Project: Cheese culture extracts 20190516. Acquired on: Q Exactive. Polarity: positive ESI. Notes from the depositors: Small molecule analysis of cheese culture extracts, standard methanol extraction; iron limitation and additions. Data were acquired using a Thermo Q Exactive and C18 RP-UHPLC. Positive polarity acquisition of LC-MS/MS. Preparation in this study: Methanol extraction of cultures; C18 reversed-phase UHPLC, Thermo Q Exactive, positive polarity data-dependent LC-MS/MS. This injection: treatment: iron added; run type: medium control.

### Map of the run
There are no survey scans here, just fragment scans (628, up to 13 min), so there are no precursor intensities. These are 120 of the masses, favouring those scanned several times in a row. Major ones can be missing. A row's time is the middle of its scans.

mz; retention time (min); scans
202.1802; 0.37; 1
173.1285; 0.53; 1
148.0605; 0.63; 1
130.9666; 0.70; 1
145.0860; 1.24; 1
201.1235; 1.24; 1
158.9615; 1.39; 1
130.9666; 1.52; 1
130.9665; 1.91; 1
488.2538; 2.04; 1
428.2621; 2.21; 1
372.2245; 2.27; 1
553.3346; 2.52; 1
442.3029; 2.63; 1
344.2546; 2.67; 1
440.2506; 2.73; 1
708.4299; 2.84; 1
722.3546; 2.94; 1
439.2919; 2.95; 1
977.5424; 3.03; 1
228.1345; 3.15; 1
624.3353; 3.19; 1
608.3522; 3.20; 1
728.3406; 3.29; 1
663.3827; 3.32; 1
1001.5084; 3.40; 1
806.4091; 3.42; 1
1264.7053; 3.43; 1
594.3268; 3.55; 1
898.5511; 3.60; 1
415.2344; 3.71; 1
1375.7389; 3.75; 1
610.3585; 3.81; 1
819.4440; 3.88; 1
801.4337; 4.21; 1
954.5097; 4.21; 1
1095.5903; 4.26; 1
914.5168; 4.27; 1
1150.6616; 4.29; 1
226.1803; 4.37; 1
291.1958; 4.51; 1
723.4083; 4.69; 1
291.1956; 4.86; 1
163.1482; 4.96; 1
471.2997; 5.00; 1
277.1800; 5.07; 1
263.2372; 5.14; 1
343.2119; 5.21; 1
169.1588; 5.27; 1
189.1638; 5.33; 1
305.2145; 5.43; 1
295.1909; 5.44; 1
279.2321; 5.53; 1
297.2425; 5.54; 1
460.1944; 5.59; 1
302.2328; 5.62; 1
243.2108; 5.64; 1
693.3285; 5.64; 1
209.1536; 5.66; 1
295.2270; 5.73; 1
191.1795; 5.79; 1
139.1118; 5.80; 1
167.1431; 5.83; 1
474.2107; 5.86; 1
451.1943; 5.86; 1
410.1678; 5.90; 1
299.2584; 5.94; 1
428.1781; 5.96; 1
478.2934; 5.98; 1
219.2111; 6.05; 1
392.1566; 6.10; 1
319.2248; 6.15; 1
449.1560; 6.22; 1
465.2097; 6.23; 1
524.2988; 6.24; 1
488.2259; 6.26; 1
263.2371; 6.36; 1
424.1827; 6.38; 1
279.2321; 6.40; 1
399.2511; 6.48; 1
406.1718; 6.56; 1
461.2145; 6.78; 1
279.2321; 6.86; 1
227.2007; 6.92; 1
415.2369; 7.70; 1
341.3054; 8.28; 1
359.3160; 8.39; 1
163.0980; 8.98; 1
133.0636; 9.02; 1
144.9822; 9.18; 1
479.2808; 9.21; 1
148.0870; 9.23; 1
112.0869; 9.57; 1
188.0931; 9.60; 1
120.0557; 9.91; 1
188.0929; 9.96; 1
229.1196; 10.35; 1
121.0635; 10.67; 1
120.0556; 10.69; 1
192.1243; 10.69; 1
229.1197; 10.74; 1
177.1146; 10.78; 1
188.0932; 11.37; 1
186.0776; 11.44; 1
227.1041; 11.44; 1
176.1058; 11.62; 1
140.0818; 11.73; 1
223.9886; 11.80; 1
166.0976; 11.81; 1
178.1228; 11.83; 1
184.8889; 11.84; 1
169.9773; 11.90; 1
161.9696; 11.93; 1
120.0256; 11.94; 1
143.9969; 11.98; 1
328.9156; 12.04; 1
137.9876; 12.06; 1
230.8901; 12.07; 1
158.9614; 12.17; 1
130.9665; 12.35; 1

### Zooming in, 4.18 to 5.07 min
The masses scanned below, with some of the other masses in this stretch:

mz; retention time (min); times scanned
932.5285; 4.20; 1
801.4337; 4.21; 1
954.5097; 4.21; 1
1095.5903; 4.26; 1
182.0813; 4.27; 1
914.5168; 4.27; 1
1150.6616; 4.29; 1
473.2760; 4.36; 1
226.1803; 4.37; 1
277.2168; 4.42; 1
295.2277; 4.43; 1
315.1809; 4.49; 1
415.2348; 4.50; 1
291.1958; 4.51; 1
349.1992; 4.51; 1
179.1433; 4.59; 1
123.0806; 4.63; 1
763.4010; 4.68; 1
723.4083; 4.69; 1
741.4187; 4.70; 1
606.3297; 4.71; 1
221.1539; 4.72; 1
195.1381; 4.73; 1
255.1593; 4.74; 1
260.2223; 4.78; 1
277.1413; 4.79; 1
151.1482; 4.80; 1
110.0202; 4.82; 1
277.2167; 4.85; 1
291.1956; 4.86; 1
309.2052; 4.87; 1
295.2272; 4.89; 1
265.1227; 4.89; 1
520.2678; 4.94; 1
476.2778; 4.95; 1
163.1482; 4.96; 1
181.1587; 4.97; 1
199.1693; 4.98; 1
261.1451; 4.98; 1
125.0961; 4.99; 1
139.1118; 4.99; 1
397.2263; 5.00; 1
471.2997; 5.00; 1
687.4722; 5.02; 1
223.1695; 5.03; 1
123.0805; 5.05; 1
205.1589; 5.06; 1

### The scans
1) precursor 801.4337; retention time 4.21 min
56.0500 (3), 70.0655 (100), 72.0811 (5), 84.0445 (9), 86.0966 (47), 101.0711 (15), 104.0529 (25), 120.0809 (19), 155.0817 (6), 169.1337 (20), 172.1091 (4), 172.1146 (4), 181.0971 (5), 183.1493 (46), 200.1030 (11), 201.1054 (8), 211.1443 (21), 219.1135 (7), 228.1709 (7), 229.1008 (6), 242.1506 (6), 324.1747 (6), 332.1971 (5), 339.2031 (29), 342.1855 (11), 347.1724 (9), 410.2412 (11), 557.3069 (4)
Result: C39H61N8O8S+; most likely C39H60N8O8S as [M+H]+. No structure assigned. Estimated probability 0.95.
Peak formulas, by exact mass:
- 70.0655 C4H8N+
- 72.0811 C4H10N+
- 84.0445 C4H6NO+
- 86.0966 C5H12N+
- 101.0711 C4H9N2O+
- 104.0529 C4H10NS+
- 120.0809 C8H10N+
- 155.0817 C7H11N2O2+
- 169.1337 C9H17N2O+
- 183.1493 C10H19N2O+
- 200.1030 C8H14N3O3+
- 228.1709 C11H22N3O2+
- 242.1506 C11H20N3O3+
- 332.1971 C18H26N3O3+
- 339.2031 C16H27N4O4+
- 410.2412 C19H32N5O5+

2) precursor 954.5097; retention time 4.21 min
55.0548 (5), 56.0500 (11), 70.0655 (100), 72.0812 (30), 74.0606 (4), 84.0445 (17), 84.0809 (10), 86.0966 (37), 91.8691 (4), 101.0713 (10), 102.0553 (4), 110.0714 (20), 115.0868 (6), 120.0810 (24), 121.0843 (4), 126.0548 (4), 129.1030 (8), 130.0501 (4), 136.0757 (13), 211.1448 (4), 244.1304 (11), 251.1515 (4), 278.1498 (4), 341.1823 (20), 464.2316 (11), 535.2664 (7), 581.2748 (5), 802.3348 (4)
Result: C45H73N9NaO10S+; most likely C45H73N9O10S as [M+Na]+. No structure assigned. Another ion of the same compound would help confirm this. Estimated probability 0.86.
Peak formulas, by exact mass:
- 55.0548 C4H7+
- 56.0500 C3H6N+
- 70.0655 C4H8N+
- 72.0812 C4H10N+
- 74.0606 C3H8NO+
- 84.0445 C4H6NO+
- 84.0809 C5H10N+
- 86.0966 C5H12N+
- 101.0713 C4H9N2O+
- 110.0714 C5H8N3+
- 115.0868 C5H11N2O+
- 120.0810 C8H10N+
- 126.0548 C6H8NO2+
- 129.1030 C6H13N2O+
- 130.0501 C5H8NO3+
- 136.0757 C8H10NO+

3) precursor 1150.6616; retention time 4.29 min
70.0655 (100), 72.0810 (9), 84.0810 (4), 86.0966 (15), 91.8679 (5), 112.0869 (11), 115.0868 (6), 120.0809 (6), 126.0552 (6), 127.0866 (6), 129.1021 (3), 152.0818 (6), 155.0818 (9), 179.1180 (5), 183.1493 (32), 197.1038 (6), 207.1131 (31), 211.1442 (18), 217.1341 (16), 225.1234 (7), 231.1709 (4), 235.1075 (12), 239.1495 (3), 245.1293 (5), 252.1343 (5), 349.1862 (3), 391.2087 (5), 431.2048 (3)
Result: Tentative composition C56H88N13O13+. Estimated probability 0.61.
Peak formulas, by exact mass:
- 70.0655 C4H8N+
- 72.0810 C4H10N+
- 86.0966 C5H12N+
- 112.0869 C5H10N3+
- 115.0868 C5H11N2O+
- 120.0809 C8H10N+
- 126.0552 C6H8NO2+
- 127.0866 C6H11N2O+
- 152.0818 C7H10N3O+
- 155.0818 C7H11N2O2+
- 179.1180 C10H15N2O+
- 183.1493 C10H19N2O+
- 197.1038 C8H13N4O2+
- 207.1131 C11H15N2O2+
- 211.1442 C11H19N2O2+
- 217.1341 C13H17N2O+
- 225.1234 C11H17N2O3+
- 231.1709 C11H23N2O3+
- 235.1075 C12H15N2O3+
- 245.1293 C14H17N2O2+
- 252.1343 C12H18N3O3+

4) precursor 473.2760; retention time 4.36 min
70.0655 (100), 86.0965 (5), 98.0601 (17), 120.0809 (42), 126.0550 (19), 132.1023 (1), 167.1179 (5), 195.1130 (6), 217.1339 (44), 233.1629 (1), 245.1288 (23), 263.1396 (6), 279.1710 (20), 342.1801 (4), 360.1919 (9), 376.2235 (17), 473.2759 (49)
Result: C25H37N4O5+; most likely C25H36N4O5 as [M+H]+. No structure assigned. Estimated probability 1.00. Class: Polypeptides.
Peak formulas, by exact mass:
- 70.0655 C4H8N+
- 86.0965 C5H12N+
- 98.0601 C5H8NO+
- 120.0809 C8H10N+
- 126.0550 C6H8NO2+
- 167.1179 C9H15N2O+
- 195.1130 C10H15N2O2+
- 217.1339 C13H17N2O+
- 245.1288 C14H17N2O2+
- 263.1396 C14H19N2O3+
- 279.1710 C15H23N2O3+ (loss of C10H14N2O2)
- 360.1919 C19H26N3O4+ (loss of C6H11NO)
- 376.2235 C20H30N3O4+ (loss of C5H7NO)
- 473.2759 C25H37N4O5+ precursor
Structure candidates for C25H36N4O5 [M+H]+, most likely first:
- CC(C)CC(NC(=O)C(Cc1ccccc1)NC(=O)C1CCCN1C(=O)C1CCCN1)C(=O)O (in silico): 16%
- CCC(C)C(NC(=O)C(Cc1ccccc1)NC(=O)C1CCCN1C(=O)C1CCCN1)C(=O)O (in silico): 7%
- none of these: 77%

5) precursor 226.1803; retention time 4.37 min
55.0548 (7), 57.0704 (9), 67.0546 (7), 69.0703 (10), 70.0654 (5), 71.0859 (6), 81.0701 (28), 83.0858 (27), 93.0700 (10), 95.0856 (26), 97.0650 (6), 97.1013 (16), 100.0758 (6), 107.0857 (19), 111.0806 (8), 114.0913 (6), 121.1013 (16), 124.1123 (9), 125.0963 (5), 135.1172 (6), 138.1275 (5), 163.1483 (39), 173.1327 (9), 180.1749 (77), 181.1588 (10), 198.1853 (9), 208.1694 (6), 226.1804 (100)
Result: Composition C13H24NO2+; not identified further. Estimated probability 1.00.
Peak formulas, by exact mass:
- 55.0548 C4H7+ (loss of C9H17NO2)
- 57.0704 C4H9+ (loss of C9H15NO2)
- 67.0546 C5H7+ (loss of C8H17NO2)
- 69.0703 C5H9+ (loss of C8H15NO2)
- 70.0654 C4H8N+ (loss of C9H16O2)
- 71.0859 C5H11+ (loss of C8H13NO2)
- 81.0701 C6H9+ (loss of C7H15NO2)
- 83.0858 C6H11+ (loss of C7H13NO2)
- 93.0700 C7H9+ (loss of C6H15NO2)
- 95.0856 C7H11+ (loss of C6H13NO2)
- 97.0650 C6H9O+ (loss of C7H15NO)
- 97.1013 C7H13+ (loss of C6H11NO2)
- 100.0758 C5H10NO+ (loss of C8H14O)
- 107.0857 C8H11+ (loss of C5H13NO2)
- 111.0806 C7H11O+ (loss of C6H13NO)
- 114.0913 C6H12NO+ (loss of C7H12O)
- 121.1013 C9H13+ (loss of C4H11NO2)
- 124.1123 C8H14N+ (loss of C5H10O2)
- 125.0963 C8H13O+ (loss of C5H11NO)
- 135.1172 C10H15+ (loss of C3H9NO2)
- 138.1275 C9H16N+ (loss of C4H8O2)
- 163.1483 C12H19+ (loss of CH5NO2)
- 173.1327 C13H17+ (loss of 2 H2O + NH3)
- 180.1749 C12H22N+ (loss of CH2O2)
- 181.1588 C12H21O+ (loss of CH3NO)
- 198.1853 C12H24NO+ (loss of CO)
- 208.1694 C13H22NO+ (loss of H2O)
- 226.1804 C13H24NO2+ precursor
Structure candidates, most likely first:
- 13-amino-13-oxotridecanoic acid, NC(=O)CCCCCCCCCCCC(=O)O as [M+H-H2O]+ (in silico): 9%
- azacyclotetradecane-2,14-dione, O=C1CCCCCCCCCCCC(=O)N1 as [M+H]+: 3%
- 12-(methylamino)-12-oxododecanoic acid, CNC(=O)CCCCCCCCCCC(=O)O as [M+H-H2O]+: 3%
- none of these: 85%

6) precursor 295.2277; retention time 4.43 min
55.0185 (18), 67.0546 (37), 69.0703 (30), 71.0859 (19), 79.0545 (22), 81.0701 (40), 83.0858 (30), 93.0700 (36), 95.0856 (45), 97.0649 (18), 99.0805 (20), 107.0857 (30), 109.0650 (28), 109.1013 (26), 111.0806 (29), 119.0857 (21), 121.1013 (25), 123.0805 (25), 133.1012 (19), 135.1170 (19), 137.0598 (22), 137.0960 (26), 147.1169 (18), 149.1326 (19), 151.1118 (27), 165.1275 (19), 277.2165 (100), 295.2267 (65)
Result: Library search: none. Formula: undetermined. Precursor loses H2O to 277.2165. By mass alone: 165.1275 C11H17O+, 151.1118 C10H15O+, 149.1326 C11H17+, 147.1169 C11H15+, 137.0960 C9H13O+, 137.0598 C8H9O2+, 135.1170 C10H15+, 133.1012 C10H13+, 123.0805 C8H11O+, 121.1013 C9H13+, 119.0857 C9H11+, 111.0806 C7H11O+, 109.1013 C8H13+, 109.0650 C7H9O+, 107.0857 C8H11+, 99.0805 C6H11O+, 97.0649 C6H9O+, 95.0856 C7H11+, 93.0700 C7H9+, 83.0858 C6H11+, 81.0701 C6H9+, 79.0545 C6H7+, 71.0859 C5H11+, 69.0703 C5H9+, 67.0546 C5H7+.

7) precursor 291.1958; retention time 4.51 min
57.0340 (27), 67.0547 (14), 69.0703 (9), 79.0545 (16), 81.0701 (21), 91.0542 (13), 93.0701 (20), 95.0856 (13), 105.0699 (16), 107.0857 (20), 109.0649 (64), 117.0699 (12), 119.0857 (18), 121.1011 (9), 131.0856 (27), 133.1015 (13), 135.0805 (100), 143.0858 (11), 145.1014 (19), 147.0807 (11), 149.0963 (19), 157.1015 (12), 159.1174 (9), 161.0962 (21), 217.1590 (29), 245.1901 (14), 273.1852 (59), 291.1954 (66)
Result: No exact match. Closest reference: FA 18:2;O3 ([M+H-2H2O]+ 293.2111), shifted by -2.0157 (-H2). Ion formula C18H27O3+. Treat the relationship as a lead only.
Peak formulas, by exact mass:
- 67.0547 C5H7+
- 69.0703 C5H9+
- 79.0545 C6H7+
- 81.0701 C6H9+
- 91.0542 C7H7+
- 93.0701 C7H9+ (loss of C11H18O3)
- 95.0856 C7H11+ (loss of C11H16O3)
- 105.0699 C8H9+ (loss of C10H18O3)
- 107.0857 C8H11+ (loss of C10H16O3)
- 109.0649 C7H9O+ (loss of C11H18O2)
- 117.0699 C9H9+ (loss of C9H18O3)
- 119.0857 C9H11+ (loss of C9H16O3)
- 121.1011 C9H13+ (loss of C9H14O3)
- 131.0856 C10H11+ (loss of C8H16O3)
- 133.1015 C10H13+ (loss of C8H14O3)
- 135.0805 C9H11O+ (loss of C9H16O2)
- 143.0858 C11H11+ (loss of C7H16O3)
- 145.1014 C11H13+ (loss of C7H14O3)
- 147.0807 C10H11O+ (loss of C8H16O2)
- 149.0963 C10H13O+ (loss of C8H14O2)
- 157.1015 C12H13+ (loss of C6H14O3)
- 159.1174 C12H15+ (loss of C6H12O3)
- 161.0962 C11H13O+ (loss of C7H14O2)
- 245.1901 C17H25O+ (loss of CH2O2)
- 273.1852 C18H25O2+ (loss of H2O)
- 291.1954 C18H27O3+ precursor

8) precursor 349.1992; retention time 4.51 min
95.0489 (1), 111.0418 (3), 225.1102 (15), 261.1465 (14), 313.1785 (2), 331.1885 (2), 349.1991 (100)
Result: C18H30NaO5+; most likely C18H30O5 as [M+Na]+. No structure assigned. Estimated probability 0.99.
Peak formulas, by exact mass:
- 111.0418 C4H8NaO2+
- 225.1102 C10H18NaO4+ (loss of C8H12O)
- 261.1465 C14H22NaO3+ (loss of C4H8O2)
- 331.1885 C18H28NaO4+ (loss of H2O)
- 349.1991 C18H30NaO5+ precursor
Structure candidates for C18H30O5 [M+Na]+, most likely first:
- CCC(O)C1CC(C=CC=CCCCCCCCC(=O)O)OO1: 9%
- none of these: 91%

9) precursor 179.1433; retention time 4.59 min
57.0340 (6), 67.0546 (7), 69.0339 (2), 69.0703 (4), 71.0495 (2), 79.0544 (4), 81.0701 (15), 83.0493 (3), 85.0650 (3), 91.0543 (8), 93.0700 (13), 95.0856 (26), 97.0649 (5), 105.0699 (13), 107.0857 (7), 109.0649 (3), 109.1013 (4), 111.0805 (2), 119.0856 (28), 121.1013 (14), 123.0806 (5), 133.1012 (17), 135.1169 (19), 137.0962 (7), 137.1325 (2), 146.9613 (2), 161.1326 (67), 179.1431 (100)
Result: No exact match. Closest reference: 10-Hydroxydecanoic acid, O=C(O)CCCCCCCCCO ([M+H-2H2O]+ 153.1274), shifted by +26.0157 (+C2H2). That gives C12H19O+. Suggests C2H2 more (two carbons and a double bond). The link is tentative.
Peak formulas, by exact mass:
- 57.0340 C3H5O+ (loss of C9H14)
- 67.0546 C5H7+ (loss of C7H12O)
- 69.0339 C4H5O+ (loss of C8H14)
- 69.0703 C5H9+ (loss of C7H10O)
- 71.0495 C4H7O+ (loss of C8H12)
- 79.0544 C6H7+ (loss of C6H12O)
- 81.0701 C6H9+ (loss of C6H10O)
- 83.0493 C5H7O+ (loss of C7H12)
- 85.0650 C5H9O+ (loss of C7H10)
- 91.0543 C7H7+ (loss of C5H12O)
- 93.0700 C7H9+ (loss of C5H10O)
- 95.0856 C7H11+ (loss of C5H8O)
- 97.0649 C6H9O+ (loss of C6H10)
- 105.0699 C8H9+ (loss of C4H10O)
- 107.0857 C8H11+ (loss of C4H8O)
- 109.0649 C7H9O+ (loss of C5H10)
- 109.1013 C8H13+ (loss of C4H6O)
- 111.0805 C7H11O+ (loss of C5H8)
- 119.0856 C9H11+ (loss of C3H8O)
- 121.1013 C9H13+ (loss of C3H6O)
- 123.0806 C8H11O+ (loss of C4H8)
- 133.1012 C10H13+ (loss of C2H6O)
- 135.1169 C10H15+ (loss of C2H4O)
- 137.0962 C9H13O+ (loss of C3H6)
- 137.1325 C10H17+ (loss of C2H2O)
- 161.1326 C12H17+ (loss of H2O)
- 179.1431 C12H19O+ precursor

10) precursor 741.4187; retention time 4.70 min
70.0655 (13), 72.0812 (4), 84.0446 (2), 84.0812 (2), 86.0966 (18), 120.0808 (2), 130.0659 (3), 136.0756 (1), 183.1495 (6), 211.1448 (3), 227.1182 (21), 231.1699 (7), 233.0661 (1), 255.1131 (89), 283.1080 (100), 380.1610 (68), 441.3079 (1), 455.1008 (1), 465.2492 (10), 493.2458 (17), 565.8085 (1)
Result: Tentative composition C38H57N6O9+. Another ion of the same compound would help confirm this. Estimated probability 0.72.
Peak formulas, by exact mass:
- 70.0655 C4H8N+
- 72.0812 C4H10N+
- 86.0966 C5H12N+
- 183.1495 C10H19N2O+
- 227.1182 C14H15N2O+
- 231.1699 C11H23N2O3+
- 255.1131 C15H15N2O2+
- 283.1080 C16H15N2O3+
- 380.1610 C21H22N3O4+
- 493.2458 C27H33N4O5+

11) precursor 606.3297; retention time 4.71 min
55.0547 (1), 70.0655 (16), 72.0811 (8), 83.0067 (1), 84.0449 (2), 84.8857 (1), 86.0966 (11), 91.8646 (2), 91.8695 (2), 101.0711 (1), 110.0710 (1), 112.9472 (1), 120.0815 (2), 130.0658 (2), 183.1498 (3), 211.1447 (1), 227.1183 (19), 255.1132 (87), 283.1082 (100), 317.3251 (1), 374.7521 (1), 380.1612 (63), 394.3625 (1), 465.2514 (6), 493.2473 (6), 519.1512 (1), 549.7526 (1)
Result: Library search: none. Formula: undetermined. By mass alone: 86.0966 C5H12N+, 72.0811 C4H10N+, 70.0655 C4H8N+. Commonly read as 70.0655 (proline immonium), though other structures fit.

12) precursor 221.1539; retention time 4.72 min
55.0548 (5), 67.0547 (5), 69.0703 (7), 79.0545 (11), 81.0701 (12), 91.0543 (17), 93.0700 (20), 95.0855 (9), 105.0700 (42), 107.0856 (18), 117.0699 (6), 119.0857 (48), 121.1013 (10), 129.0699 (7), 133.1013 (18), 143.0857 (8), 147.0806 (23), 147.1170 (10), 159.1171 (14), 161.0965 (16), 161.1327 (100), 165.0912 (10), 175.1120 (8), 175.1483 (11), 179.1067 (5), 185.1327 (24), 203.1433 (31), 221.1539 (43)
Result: Level 3: related to the [M+H-H2O]+ ion of Walleminone, C=C1CC(O)C(O)C(C)C(=O)CC2C1CC2(C)C, with -CH2 (-14.0157 Da). That gives C14H21O2+. The formula is firmer than the structure.
Peak formulas, by exact mass:
- 55.0548 C4H7+ (loss of C10H14O2)
- 67.0547 C5H7+ (loss of C9H14O2)
- 69.0703 C5H9+ (loss of C9H12O2)
- 79.0545 C6H7+ (loss of C8H14O2)
- 81.0701 C6H9+ (loss of C8H12O2)
- 91.0543 C7H7+ (loss of C7H14O2)
- 93.0700 C7H9+ (loss of C7H12O2)
- 95.0855 C7H11+ (loss of C7H10O2)
- 105.0700 C8H9+ (loss of C6H12O2)
- 107.0856 C8H11+ (loss of C6H10O2)
- 117.0699 C9H9+ (loss of C5H12O2)
- 119.0857 C9H11+ (loss of C5H10O2)
- 121.1013 C9H13+ (loss of C5H8O2)
- 133.1013 C10H13+ (loss of C4H8O2)
- 143.0857 C11H11+
- 147.0806 C10H11O+ (loss of C4H10O)
- 147.1170 C11H15+ (loss of C3H6O2)
- 159.1171 C12H15+ (loss of C2H6O2)
- 161.0965 C11H13O+ (loss of C3H8O)
- 161.1327 C12H17+ (loss of C2H4O2)
- 165.0912 C10H13O2+ (loss of C4H8)
- 175.1120 C12H15O+ (loss of C2H6O)
- 175.1483 C13H19+ (loss of CH2O2)
- 179.1067 C11H15O2+ (loss of C3H6)
- 185.1327 C14H17+ (loss of 2 H2O)
- 203.1433 C14H19O+ (loss of H2O)
- 221.1539 C14H21O2+ precursor

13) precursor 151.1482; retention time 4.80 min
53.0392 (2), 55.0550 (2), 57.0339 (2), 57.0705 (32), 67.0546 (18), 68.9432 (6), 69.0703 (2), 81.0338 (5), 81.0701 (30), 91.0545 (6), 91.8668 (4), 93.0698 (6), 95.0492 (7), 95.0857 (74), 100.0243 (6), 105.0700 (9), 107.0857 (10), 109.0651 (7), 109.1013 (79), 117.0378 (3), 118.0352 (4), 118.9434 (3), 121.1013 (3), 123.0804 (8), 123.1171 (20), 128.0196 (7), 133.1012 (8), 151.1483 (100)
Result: Composition C11H19+; not identified further. Estimated probability 1.00.
Peak formulas, by exact mass:
- 57.0705 C4H9+ (loss of C7H10)
- 67.0546 C5H7+ (loss of C6H12)
- 81.0701 C6H9+ (loss of C5H10)
- 93.0698 C7H9+ (loss of C4H10)
- 95.0857 C7H11+ (loss of C4H8)
- 107.0857 C8H11+ (loss of C3H8)
- 109.1013 C8H13+ (loss of C3H6)
- 121.1013 C9H13+ (loss of C2H6)
- 123.1171 C9H15+ (loss of C2H4)
- 151.1483 C11H19+ precursor

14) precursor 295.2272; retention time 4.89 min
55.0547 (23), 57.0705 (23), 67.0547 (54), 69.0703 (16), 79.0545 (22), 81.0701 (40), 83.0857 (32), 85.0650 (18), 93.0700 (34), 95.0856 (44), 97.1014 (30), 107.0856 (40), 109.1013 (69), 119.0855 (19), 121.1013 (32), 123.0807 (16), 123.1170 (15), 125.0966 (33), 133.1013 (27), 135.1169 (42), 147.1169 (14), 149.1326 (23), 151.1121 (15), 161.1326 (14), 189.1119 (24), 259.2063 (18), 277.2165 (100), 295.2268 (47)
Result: Composition C18H31O3+; not identified further. Estimated probability 1.00.
Peak formulas, by exact mass:
- 55.0547 C4H7+
- 57.0705 C4H9+
- 67.0547 C5H7+
- 69.0703 C5H9+
- 79.0545 C6H7+
- 81.0701 C6H9+
- 83.0857 C6H11+
- 85.0650 C5H9O+
- 93.0700 C7H9+
- 95.0856 C7H11+
- 97.1014 C7H13+ (loss of C11H18O3)
- 107.0856 C8H11+ (loss of C10H20O3)
- 109.1013 C8H13+ (loss of C10H18O3)
- 119.0855 C9H11+ (loss of C9H20O3)
- 121.1013 C9H13+ (loss of C9H18O3)
- 123.0807 C8H11O+ (loss of C10H20O2)
- 123.1170 C9H15+ (loss of C9H16O3)
- 125.0966 C8H13O+ (loss of C10H18O2)
- 133.1013 C10H13+ (loss of C8H18O3)
- 135.1169 C10H15+ (loss of C8H16O3)
- 147.1169 C11H15+ (loss of C7H16O3)
- 149.1326 C11H17+ (loss of C7H14O3)
- 151.1121 C10H15O+ (loss of C8H16O2)
- 161.1326 C12H17+ (loss of C6H14O3)
- 259.2063 C18H27O+ (loss of 2 H2O)
- 277.2165 C18H29O2+ (loss of H2O)
- 295.2268 C18H31O3+ precursor

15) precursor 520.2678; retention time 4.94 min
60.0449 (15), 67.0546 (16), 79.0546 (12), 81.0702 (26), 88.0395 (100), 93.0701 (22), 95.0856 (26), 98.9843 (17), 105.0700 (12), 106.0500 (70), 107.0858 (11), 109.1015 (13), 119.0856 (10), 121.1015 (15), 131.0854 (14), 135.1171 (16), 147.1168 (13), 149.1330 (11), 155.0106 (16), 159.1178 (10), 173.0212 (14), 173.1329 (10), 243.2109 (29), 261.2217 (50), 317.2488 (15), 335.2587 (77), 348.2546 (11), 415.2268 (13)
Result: Probably LPS 18:3, C24H42NO9P, as [M+H]+. Estimated probability 0.75.
Peak formulas, by exact mass:
- 60.0449 C2H6NO+
- 67.0546 C5H7+
- 79.0546 C6H7+
- 81.0702 C6H9+
- 88.0395 C3H6NO2+
- 93.0701 C7H9+
- 95.0856 C7H11+
- 98.9843 H4O4P+
- 105.0700 C8H9+
- 106.0500 C3H8NO3+
- 107.0858 C8H11+
- 109.1015 C8H13+
- 119.0856 C9H11+
- 121.1015 C9H13+
- 131.0854 C10H11+
- 135.1171 C10H15+
- 147.1168 C11H15+
- 149.1330 C11H17+
- 155.0106 C3H8O5P+
- 159.1178 C12H15+
- 173.0212 C3H10O6P+
- 173.1329 C13H17+
- 243.2109 C18H27+
- 261.2217 C18H29O+
- 317.2488 C21H33O2+
- 335.2587 C21H35O3+ (loss of C3H8NO6P)
- 348.2546 C21H34NO3+ (loss of C3H9O6P)

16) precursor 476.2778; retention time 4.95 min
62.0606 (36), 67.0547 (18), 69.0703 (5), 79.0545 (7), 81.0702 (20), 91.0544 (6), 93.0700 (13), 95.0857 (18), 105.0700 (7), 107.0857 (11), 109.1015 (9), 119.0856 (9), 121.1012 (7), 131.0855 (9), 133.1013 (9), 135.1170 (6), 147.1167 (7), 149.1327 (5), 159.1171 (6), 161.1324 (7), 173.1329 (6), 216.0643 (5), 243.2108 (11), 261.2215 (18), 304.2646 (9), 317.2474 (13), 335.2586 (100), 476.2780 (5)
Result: Lipid: LPE 18:3 (C23H42NO7P, [M+H]+). Double-bond position and branching are not determined.
Peak formulas, by exact mass:
- 62.0606 C2H8NO+
- 67.0547 C5H7+
- 69.0703 C5H9+
- 79.0545 C6H7+
- 81.0702 C6H9+
- 91.0544 C7H7+
- 93.0700 C7H9+
- 95.0857 C7H11+
- 105.0700 C8H9+
- 107.0857 C8H11+
- 109.1015 C8H13+
- 119.0856 C9H11+
- 121.1012 C9H13+
- 131.0855 C10H11+
- 133.1013 C10H13+
- 135.1170 C10H15+
- 147.1167 C11H15+
- 149.1327 C11H17+
- 159.1171 C12H15+
- 161.1324 C12H17+
- 173.1329 C13H17+
- 216.0643 C5H15NO6P+
- 243.2108 C18H27+
- 261.2215 C18H29O+
- 304.2646 C20H34NO+ (loss of C3H9O6P)
- 317.2474 C21H33O2+
- 335.2586 C21H35O3+ (loss of C2H8NO4P)
- 476.2780 C23H43NO7P+ precursor

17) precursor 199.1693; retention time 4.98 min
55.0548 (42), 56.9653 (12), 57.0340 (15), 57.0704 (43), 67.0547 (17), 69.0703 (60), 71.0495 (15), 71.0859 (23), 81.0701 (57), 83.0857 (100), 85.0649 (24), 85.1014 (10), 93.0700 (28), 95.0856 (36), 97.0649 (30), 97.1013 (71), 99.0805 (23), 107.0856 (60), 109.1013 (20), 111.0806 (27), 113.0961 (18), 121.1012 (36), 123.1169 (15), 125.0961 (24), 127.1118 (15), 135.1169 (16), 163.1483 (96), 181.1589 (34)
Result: Composition C12H23O2+; not identified further. Estimated probability 1.00.
Peak formulas, by exact mass:
- 55.0548 C4H7+ (loss of C8H16O2)
- 57.0340 C3H5O+ (loss of C9H18O)
- 57.0704 C4H9+ (loss of C8H14O2)
- 67.0547 C5H7+ (loss of C7H16O2)
- 69.0703 C5H9+ (loss of C7H14O2)
- 71.0495 C4H7O+ (loss of C8H16O)
- 71.0859 C5H11+ (loss of C7H12O2)
- 81.0701 C6H9+ (loss of C6H14O2)
- 83.0857 C6H11+ (loss of C6H12O2)
- 85.0649 C5H9O+ (loss of C7H14O)
- 85.1014 C6H13+ (loss of C6H10O2)
- 93.0700 C7H9+
- 95.0856 C7H11+ (loss of C5H12O2)
- 97.0649 C6H9O+ (loss of C6H14O)
- 97.1013 C7H13+ (loss of C5H10O2)
- 99.0805 C6H11O+ (loss of C6H12O)
- 107.0856 C8H11+
- 109.1013 C8H13+ (loss of C4H10O2)
- 111.0806 C7H11O+ (loss of C5H12O)
- 113.0961 C7H13O+ (loss of C5H10O)
- 121.1012 C9H13+
- 123.1169 C9H15+ (loss of C3H8O2)
- 125.0961 C8H13O+ (loss of C4H10O)
- 127.1118 C8H15O+ (loss of C4H8O)
- 135.1169 C10H15+
- 163.1483 C12H19+ (loss of 2 H2O)
- 181.1589 C12H21O+ (loss of H2O)

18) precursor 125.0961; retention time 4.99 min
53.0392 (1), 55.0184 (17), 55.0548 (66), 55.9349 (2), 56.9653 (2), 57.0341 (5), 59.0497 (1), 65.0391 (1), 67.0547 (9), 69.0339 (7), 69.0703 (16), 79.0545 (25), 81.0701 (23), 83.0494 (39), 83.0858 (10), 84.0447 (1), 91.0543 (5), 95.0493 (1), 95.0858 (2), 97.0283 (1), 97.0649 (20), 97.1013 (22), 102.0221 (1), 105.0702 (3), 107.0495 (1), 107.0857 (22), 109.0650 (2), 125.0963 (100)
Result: Composition C8H13O+; not identified further. Estimated probability 1.00.
Peak formulas, by exact mass:
- 55.0184 C3H3O+ (loss of C5H10)
- 55.0548 C4H7+ (loss of C4H6O)
- 57.0341 C3H5O+ (loss of C5H8)
- 67.0547 C5H7+ (loss of C3H6O)
- 69.0339 C4H5O+ (loss of C4H8)
- 69.0703 C5H9+ (loss of C3H4O)
- 79.0545 C6H7+ (loss of C2H6O)
- 81.0701 C6H9+ (loss of C2H4O)
- 83.0494 C5H7O+ (loss of C3H6)
- 83.0858 C6H11+ (loss of C2H2O)
- 91.0543 C7H7+
- 97.0649 C6H9O+ (loss of C2H4)
- 97.1013 C7H13+ (loss of CO)
- 107.0857 C8H11+ (loss of H2O)
- 125.0963 C8H13O+ precursor

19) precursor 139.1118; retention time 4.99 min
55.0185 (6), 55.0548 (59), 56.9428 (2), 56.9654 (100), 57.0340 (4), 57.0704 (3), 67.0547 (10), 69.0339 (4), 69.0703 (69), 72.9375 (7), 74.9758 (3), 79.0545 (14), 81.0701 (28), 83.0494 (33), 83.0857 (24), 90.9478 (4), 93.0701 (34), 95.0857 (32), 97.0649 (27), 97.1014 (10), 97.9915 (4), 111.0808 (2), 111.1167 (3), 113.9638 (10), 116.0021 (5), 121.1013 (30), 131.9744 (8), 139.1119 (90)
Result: Composition C9H15O+; not identified further. Estimated probability 1.00.
Peak formulas, by exact mass:
- 55.0185 C3H3O+ (loss of C6H12)
- 55.0548 C4H7+ (loss of C5H8O)
- 57.0340 C3H5O+ (loss of C6H10)
- 67.0547 C5H7+ (loss of C4H8O)
- 69.0703 C5H9+ (loss of C4H6O)
- 79.0545 C6H7+ (loss of C3H8O)
- 81.0701 C6H9+ (loss of C3H6O)
- 83.0494 C5H7O+ (loss of C4H8)
- 83.0857 C6H11+ (loss of C3H4O)
- 93.0701 C7H9+ (loss of C2H6O)
- 95.0857 C7H11+ (loss of C2H4O)
- 97.0649 C6H9O+ (loss of C3H6)
- 97.1014 C7H13+ (loss of C2H2O)
- 121.1013 C9H13+ (loss of H2O)
- 139.1119 C9H15O+ precursor
Structure candidates, most likely first:
- Trans,cis-2,6-Nonadienal, CCC=CCCC=CC=O as [M+H]+: 5%
- 4-Hydroxynonenal, CCCCCC(O)C=CC=O as [M+H-H2O]+: 5%
- 2-prop-2-enylcyclohexan-1-one, C=CCC1CCCCC1=O as [M+H]+: 3%
- none of these: 87%

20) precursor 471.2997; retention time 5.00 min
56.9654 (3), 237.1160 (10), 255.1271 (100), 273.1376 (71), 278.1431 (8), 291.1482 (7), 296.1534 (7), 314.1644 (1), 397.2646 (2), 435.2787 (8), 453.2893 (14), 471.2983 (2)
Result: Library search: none. Candidate ion formulas, none certain: C27H45NaO3P+ 0.10. Precursor loses H2O to 453.2893.

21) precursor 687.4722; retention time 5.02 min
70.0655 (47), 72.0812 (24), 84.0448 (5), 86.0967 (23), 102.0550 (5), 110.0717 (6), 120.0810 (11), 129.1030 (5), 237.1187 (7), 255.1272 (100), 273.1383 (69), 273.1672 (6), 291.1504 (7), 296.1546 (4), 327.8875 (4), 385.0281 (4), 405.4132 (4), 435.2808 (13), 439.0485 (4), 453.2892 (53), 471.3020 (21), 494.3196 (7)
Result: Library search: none. Formula: undetermined. By mass alone: 120.0810 C8H10N+, 110.0717 C5H8N3+, 102.0550 C4H8NO2+, 86.0967 C5H12N+, 72.0812 C4H10N+, 70.0655 C4H8N+. Commonly read as 86.0967 (leucine or isoleucine immonium), 70.0655 (proline immonium), though other structures fit.

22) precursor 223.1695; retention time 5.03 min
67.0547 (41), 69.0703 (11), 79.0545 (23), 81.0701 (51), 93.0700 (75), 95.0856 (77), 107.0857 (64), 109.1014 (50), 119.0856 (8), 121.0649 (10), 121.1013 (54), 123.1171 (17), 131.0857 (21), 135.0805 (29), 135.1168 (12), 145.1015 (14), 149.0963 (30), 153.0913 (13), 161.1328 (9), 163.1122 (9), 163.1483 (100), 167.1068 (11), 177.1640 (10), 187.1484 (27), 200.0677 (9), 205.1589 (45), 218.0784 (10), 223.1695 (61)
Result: Composition C14H23O2+; not identified further. Estimated probability 1.00.
Peak formulas, by exact mass:
- 67.0547 C5H7+ (loss of C9H16O2)
- 69.0703 C5H9+ (loss of C9H14O2)
- 79.0545 C6H7+ (loss of C8H16O2)
- 81.0701 C6H9+ (loss of C8H14O2)
- 93.0700 C7H9+ (loss of C7H14O2)
- 95.0856 C7H11+ (loss of C7H12O2)
- 107.0857 C8H11+ (loss of C6H12O2)
- 109.1014 C8H13+ (loss of C6H10O2)
- 119.0856 C9H11+ (loss of C5H12O2)
- 121.0649 C8H9O+ (loss of C6H14O)
- 121.1013 C9H13+ (loss of C5H10O2)
- 123.1171 C9H15+ (loss of C5H8O2)
- 135.0805 C9H11O+ (loss of C5H12O)
- 135.1168 C10H15+ (loss of C4H8O2)
- 145.1015 C11H13+
- 149.0963 C10H13O+ (loss of C4H10O)
- 153.0913 C9H13O2+ (loss of C5H10)
- 161.1328 C12H17+ (loss of C2H6O2)
- 163.1122 C11H15O+ (loss of C3H8O)
- 163.1483 C12H19+ (loss of C2H4O2)
- 167.1068 C10H15O2+ (loss of C4H8)
- 177.1640 C13H21+ (loss of CH2O2)
- 187.1484 C14H19+ (loss of 2 H2O)
- 205.1589 C14H21O+ (loss of H2O)
- 223.1695 C14H23O2+ precursor

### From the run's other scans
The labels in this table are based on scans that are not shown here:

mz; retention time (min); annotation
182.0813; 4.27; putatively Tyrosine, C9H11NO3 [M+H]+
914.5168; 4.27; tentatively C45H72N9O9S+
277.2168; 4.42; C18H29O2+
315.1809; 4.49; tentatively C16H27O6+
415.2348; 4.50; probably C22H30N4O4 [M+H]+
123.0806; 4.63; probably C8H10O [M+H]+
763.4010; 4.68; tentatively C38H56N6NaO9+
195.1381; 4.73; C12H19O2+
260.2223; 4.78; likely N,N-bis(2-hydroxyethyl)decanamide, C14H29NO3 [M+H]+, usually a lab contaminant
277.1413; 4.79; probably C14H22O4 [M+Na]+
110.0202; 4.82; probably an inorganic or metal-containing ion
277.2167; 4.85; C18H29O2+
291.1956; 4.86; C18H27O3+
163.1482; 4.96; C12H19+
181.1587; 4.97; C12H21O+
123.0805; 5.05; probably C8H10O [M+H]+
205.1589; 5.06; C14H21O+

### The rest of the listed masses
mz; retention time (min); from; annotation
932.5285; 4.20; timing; probably [M+H]+ of the molecule that gives 954.5097 (C45H73N9O10S)
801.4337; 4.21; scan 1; probably C39H60N8O8S [M+H]+
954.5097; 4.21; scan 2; probably C45H73N9O10S [M+Na]+
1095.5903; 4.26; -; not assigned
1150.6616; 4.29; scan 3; tentatively C56H88N13O13+
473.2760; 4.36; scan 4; probably C25H36N4O5 [M+H]+
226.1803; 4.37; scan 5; C13H24NO2+
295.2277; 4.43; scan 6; not assigned
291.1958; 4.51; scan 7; C18H27O3+
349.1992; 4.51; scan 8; probably C18H30O5 [M+Na]+
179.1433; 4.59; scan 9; C12H19O+
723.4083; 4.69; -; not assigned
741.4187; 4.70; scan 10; tentatively C38H57N6O9+
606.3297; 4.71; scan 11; not assigned
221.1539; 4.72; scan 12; C14H21O2+
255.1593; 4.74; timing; probably [M+H]+ of the molecule that gives 277.1413 (C14H22O4)
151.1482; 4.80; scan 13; C11H19+
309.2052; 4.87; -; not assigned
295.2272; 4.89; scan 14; C18H31O3+
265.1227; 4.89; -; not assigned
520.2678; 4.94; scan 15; likely LPS 18:3, C24H42NO9P [M+H]+
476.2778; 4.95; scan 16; LPE 18:3, C23H42NO7P [M+H]+
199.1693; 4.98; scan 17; C12H23O2+
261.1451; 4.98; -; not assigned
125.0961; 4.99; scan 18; C8H13O+
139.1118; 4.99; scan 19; C9H15O+
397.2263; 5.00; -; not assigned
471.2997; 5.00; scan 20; not assigned
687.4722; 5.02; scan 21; not assigned
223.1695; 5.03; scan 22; C14H23O2+

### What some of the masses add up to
- At 4.21 min, 2 masses probably come from one molecule, C45H73N9O10S: 954.5097 [M+Na]+ and 932.5285 [M+H]+.
- At 4.79 min, 2 masses probably come from one molecule, C14H22O4: 277.1413 [M+Na]+ and 255.1593 [M+H]+.